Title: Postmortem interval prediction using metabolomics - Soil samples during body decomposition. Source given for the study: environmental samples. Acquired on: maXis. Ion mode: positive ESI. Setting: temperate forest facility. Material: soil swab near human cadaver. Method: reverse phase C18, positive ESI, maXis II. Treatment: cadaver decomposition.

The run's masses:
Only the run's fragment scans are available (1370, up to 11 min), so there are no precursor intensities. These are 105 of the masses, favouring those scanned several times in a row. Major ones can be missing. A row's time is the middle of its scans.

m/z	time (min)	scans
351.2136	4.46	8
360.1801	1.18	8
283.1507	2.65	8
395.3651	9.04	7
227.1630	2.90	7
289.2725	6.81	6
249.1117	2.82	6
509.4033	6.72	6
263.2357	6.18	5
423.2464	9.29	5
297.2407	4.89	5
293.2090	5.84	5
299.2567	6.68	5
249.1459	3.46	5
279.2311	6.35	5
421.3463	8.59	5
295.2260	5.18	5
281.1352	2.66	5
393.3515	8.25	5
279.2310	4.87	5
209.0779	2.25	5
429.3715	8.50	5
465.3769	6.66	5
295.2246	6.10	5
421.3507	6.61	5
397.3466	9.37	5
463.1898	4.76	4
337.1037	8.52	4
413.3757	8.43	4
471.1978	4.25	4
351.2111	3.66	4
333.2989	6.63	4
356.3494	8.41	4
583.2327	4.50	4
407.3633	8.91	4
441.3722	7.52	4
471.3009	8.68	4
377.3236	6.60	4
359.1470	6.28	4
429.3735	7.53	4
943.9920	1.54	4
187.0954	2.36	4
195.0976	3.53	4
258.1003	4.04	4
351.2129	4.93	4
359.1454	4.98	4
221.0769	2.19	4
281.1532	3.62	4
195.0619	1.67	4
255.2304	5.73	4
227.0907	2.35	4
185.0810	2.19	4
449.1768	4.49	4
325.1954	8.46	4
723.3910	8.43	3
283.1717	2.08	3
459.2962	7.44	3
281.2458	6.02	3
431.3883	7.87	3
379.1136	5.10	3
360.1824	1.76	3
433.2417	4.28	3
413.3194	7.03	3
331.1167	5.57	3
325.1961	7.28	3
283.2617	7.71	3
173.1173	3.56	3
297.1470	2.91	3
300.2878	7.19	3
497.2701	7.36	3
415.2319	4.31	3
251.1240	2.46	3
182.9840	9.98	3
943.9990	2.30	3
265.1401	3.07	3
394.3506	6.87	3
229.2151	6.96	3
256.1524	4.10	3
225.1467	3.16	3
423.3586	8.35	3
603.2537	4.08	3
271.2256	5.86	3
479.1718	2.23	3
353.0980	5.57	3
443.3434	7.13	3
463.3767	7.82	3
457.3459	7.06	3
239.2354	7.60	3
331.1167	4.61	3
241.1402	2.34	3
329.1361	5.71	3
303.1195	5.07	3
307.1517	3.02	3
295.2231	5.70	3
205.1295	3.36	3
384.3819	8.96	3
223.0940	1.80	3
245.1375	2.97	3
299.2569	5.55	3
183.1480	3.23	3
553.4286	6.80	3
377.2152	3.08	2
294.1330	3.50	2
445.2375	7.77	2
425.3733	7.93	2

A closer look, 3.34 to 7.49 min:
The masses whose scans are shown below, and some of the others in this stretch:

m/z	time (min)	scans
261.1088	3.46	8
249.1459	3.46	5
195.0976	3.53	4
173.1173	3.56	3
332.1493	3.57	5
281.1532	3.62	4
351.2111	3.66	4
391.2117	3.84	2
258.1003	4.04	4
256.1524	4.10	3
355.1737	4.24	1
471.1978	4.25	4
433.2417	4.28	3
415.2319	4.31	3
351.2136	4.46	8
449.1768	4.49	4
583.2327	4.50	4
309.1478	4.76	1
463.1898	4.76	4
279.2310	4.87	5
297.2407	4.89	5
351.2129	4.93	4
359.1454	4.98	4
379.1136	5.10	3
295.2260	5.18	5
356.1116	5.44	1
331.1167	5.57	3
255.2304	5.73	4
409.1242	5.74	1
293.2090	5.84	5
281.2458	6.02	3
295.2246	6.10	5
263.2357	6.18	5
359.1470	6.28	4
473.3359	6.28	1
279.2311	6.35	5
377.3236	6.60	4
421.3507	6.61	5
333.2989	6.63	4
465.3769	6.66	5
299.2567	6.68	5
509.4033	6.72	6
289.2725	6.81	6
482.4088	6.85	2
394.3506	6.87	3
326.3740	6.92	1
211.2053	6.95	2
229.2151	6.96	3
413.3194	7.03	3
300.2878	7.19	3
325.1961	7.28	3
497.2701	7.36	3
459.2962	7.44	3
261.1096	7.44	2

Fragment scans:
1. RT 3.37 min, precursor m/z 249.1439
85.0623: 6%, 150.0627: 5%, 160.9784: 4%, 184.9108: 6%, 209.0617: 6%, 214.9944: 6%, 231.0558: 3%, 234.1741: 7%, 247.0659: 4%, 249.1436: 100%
Tentative composition C13H22NaO3+. Another ion of the same compound would help confirm this.

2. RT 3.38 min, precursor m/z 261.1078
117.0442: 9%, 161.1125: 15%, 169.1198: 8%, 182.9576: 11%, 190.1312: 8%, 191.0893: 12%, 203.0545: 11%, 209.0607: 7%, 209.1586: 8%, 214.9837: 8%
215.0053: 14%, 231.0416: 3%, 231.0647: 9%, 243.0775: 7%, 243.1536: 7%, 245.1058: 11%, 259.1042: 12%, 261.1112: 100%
Tentative composition C13H18NaO4+. Another ion of the same compound would help confirm this.

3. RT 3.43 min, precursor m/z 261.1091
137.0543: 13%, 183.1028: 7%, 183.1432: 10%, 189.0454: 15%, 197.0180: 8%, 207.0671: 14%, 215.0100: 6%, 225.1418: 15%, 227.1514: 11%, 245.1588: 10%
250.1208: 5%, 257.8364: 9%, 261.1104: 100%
Tentative composition C13H18NaO4+. Another ion of the same compound would help confirm this.

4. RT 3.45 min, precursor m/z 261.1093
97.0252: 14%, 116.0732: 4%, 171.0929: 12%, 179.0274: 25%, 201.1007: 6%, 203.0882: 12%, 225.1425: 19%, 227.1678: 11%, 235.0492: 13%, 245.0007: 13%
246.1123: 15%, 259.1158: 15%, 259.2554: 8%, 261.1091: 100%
Tentative composition C13H18NaO4+. Another ion of the same compound would help confirm this. Much of the strong signal is not assigned to this ion.

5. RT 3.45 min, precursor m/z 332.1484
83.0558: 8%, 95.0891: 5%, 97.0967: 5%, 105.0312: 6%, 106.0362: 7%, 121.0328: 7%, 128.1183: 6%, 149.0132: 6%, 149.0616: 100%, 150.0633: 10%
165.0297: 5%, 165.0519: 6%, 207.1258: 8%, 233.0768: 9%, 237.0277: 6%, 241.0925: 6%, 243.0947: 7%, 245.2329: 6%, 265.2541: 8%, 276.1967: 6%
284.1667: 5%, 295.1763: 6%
Tentative composition C18H22NO5+. This scan alone may not settle the call. Much of the strong signal is not assigned to this ion.

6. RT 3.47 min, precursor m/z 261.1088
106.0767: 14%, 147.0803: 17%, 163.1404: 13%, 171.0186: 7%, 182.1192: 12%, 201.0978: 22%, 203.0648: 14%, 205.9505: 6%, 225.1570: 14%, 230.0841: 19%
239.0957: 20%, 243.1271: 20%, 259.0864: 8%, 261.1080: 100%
Tentative composition C13H18NaO4+. Another ion of the same compound would help confirm this.

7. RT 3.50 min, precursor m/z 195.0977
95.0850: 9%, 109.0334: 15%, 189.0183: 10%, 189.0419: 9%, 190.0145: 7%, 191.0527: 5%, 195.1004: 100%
Ion formula C9H16NaO3+; adduct and structure open. Another ion of the same compound would help confirm this.

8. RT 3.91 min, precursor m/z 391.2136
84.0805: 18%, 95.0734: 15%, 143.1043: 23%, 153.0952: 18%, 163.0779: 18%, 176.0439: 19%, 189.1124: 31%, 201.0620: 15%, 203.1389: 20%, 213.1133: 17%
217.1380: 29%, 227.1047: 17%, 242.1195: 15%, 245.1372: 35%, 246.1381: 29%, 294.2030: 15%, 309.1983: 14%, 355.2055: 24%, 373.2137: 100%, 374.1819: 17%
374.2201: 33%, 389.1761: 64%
Low-mass fragments fit 84.0805 C5H10N+. Commonly read as 84.0805 (lysine or pipecolate immonium), though other structures fit.

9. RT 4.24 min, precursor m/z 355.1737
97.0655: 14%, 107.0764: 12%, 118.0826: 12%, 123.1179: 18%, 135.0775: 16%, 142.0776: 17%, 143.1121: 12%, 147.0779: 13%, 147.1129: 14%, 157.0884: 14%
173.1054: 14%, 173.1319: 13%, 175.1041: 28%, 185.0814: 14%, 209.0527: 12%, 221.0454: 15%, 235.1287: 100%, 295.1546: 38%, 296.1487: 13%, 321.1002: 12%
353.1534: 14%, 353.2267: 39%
Losses from the precursor: C2H4O2 to 295.1546. Low-mass fragments fit 123.1179 C9H15+.

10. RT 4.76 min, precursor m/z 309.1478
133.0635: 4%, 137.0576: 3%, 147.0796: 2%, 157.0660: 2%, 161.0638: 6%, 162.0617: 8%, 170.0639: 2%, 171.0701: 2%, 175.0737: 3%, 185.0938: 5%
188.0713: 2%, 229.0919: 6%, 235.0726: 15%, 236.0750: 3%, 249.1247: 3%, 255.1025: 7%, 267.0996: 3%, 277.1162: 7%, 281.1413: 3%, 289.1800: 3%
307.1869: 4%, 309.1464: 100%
Losses from the precursor: C3H6 to 267.0996.

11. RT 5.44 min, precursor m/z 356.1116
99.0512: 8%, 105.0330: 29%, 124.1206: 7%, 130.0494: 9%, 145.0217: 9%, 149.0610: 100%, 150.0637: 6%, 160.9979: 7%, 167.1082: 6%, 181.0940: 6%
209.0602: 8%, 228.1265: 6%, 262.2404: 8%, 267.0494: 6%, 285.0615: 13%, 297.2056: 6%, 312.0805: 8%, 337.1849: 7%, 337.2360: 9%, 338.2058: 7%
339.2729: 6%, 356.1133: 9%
Tentative composition C19H18NO6+.
Assigned peaks: 356.1133 = C19H18NO6+ (precursor) | 209.0602 = C14H9O2+ | 149.0610 = C9H9O2+ | 130.0494 = C5H8NO3+ | 105.0330 = C7H5O+

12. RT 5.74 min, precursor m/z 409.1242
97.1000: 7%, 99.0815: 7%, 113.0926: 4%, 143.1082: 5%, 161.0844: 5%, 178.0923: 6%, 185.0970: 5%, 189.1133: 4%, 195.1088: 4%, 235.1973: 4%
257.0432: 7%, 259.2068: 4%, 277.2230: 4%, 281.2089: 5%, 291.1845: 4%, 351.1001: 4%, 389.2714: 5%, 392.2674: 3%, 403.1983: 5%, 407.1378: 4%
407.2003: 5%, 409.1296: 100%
Low-mass fragments fit 143.1082 C8H15O2+, 97.1000 C7H13+.

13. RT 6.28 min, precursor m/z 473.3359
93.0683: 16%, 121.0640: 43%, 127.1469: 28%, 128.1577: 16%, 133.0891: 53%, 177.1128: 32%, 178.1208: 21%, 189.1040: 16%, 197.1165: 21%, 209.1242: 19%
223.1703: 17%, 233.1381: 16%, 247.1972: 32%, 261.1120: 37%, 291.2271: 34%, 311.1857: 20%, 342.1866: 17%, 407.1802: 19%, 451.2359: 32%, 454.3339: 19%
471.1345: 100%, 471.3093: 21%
Low-mass fragments fit 127.1469 C9H19+.

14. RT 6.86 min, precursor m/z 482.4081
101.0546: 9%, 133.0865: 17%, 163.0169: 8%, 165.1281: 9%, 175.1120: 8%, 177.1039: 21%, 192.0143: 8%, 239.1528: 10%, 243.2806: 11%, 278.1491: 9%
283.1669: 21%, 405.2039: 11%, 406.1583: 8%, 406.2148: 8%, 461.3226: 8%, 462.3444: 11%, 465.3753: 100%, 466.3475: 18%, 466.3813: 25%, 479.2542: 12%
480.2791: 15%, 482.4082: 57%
Tentative composition C25H56NO7+. This scan alone may not settle the call.

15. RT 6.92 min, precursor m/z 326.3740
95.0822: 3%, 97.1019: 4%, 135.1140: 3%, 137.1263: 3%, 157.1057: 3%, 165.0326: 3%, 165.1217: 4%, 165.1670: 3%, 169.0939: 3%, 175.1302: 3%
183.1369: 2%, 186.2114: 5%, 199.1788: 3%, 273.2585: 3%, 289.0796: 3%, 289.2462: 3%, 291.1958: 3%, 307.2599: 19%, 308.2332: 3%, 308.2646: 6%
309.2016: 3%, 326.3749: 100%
Low-mass fragments fit 97.1019 C7H13+.

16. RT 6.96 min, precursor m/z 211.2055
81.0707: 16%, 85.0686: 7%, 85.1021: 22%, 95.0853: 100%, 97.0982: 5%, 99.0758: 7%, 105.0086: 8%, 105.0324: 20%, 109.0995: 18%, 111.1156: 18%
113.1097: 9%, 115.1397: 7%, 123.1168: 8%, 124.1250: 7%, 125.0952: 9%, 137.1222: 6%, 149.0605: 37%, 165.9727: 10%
Ion formula C14H27O+; adduct and structure open.
Assigned peaks: 125.0952 = C8H13O+ | 123.1168 = C9H15+ | 111.1156 = C8H15+ | 109.0995 = C8H13+ | 95.0853 = C7H11+ | 85.1021 = C6H13+ | 81.0707 = C6H9+

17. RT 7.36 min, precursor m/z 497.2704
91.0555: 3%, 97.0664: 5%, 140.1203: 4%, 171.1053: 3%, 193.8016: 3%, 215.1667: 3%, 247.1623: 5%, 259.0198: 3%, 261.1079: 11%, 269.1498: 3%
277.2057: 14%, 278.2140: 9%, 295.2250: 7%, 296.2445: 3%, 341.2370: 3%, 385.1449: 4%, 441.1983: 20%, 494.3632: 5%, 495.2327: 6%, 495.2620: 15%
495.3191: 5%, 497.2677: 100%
Low-mass fragments fit 97.0664 C6H9O+.

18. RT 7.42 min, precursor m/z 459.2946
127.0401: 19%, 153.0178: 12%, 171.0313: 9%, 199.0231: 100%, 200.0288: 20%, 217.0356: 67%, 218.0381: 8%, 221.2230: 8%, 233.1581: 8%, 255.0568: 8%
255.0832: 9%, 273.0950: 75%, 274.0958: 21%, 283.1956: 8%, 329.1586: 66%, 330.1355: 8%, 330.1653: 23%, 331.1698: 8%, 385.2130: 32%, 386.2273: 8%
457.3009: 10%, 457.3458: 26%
Ion C24H43O8+, likely [M+H]+ of C24H42O8; structure open.
Possible structures for C24H42O8 [M+H]+ (probability): tetrabutyl butane-1,2,3,4-tetracarboxylate, CCCCOC(=O)CC(C(=O)OCCCC)C(CC(=O)OCCCC)C(=O)OCCCC, p=0.40 | tetrakis(2-methylpropyl) butane-1,2,3,4-tetracarboxylate, CC(C)COC(=O)CC(C(=O)OCC(C)C)C(CC(=O)OCC(C)C)C(=O)OCC(C)C, p=0.10 | tetrabutan-2-yl butane-1,2,3,4-tetracarboxylate, CCC(C)OC(=O)CC(C(=O)OC(C)CC)C(CC(=O)OC(C)CC)C(=O)OC(C)CC, p=0.04 | tetrabutyl butane-1,2,2,4-tetracarboxylate, CCCCOC(=O)CCC(CC(=O)OCCCC)(C(=O)OCCCC)C(=O)OCCCC, p=0.04 | not listed, p=0.42
Assigned peaks: 329.1586 = C16H25O7+ | 273.0950 = C12H17O7+ | 217.0356 = C8H9O7+ | 199.0231 = C8H7O6+ | 153.0178 = C7H5O4+ | 127.0401 = C6H7O3+

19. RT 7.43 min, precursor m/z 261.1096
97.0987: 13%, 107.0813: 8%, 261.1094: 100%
Tentative composition C13H18NaO4+. Another ion of the same compound would help confirm this.

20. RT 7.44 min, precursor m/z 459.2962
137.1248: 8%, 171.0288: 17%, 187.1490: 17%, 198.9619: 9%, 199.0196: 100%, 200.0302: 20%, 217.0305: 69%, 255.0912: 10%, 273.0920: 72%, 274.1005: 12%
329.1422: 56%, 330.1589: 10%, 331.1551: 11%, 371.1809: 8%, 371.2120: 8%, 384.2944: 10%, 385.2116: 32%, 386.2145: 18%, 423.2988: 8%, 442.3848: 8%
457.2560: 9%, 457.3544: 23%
Ion formula C24H43O8+; adduct and structure open. This scan alone may not settle the call.

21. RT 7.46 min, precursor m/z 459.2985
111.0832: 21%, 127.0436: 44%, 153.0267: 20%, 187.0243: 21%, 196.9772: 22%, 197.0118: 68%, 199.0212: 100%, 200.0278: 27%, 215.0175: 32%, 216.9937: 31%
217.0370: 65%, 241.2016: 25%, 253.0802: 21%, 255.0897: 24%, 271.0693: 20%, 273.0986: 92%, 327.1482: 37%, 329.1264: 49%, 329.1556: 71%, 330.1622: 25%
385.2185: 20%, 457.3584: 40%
Ion formula C24H43O8+; adduct and structure open. This scan alone may not settle the call. Much of the strong signal is not assigned to this ion.

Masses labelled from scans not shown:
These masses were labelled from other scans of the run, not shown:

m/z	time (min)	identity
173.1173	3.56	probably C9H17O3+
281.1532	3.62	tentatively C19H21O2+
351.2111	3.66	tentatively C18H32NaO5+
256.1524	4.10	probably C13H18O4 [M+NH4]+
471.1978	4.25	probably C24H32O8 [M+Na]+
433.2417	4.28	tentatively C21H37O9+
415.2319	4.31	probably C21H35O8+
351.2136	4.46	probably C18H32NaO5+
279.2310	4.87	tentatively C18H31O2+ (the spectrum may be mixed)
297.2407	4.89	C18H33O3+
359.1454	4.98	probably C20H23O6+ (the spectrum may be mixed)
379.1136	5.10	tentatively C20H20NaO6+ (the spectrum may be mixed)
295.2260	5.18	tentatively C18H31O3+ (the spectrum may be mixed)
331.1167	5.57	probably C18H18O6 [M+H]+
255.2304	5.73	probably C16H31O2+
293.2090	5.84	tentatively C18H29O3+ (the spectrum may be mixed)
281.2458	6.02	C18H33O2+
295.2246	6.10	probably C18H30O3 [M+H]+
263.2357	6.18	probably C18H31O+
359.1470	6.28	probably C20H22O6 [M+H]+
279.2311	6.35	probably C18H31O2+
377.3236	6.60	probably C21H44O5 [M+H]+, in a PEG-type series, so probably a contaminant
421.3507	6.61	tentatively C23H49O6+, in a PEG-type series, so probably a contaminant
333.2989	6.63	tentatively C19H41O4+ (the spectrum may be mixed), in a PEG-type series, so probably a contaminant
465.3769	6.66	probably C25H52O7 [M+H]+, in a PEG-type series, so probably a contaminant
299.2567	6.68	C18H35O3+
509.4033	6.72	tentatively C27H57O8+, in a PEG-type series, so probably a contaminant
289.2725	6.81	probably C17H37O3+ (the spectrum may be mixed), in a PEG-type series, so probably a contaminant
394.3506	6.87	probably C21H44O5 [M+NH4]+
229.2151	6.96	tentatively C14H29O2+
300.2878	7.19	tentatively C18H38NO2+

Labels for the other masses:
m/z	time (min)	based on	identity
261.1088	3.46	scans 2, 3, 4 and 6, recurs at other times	tentatively C13H18NaO4+ (perhaps background, or a peak's tail)
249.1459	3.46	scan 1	tentatively C13H22NaO3+
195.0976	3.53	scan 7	probably C9H16NaO3+
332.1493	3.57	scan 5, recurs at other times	tentatively C18H22NO5+ (the spectrum may be mixed) (perhaps background, or a peak's tail)
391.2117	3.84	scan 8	not assigned
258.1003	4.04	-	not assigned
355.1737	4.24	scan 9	not assigned
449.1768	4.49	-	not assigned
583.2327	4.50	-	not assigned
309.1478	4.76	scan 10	not assigned
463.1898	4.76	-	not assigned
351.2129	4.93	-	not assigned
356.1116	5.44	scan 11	tentatively C19H18NO6+
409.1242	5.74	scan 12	not assigned
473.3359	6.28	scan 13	not assigned
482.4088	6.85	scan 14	tentatively C25H56NO7+
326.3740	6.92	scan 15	not assigned
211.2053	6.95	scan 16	C14H27O+
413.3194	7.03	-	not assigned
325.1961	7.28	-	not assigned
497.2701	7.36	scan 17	not assigned
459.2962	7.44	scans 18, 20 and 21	probably C24H42O8 [M+H]+
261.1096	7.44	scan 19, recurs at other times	tentatively C13H18NaO4+ (perhaps background, or a peak's tail)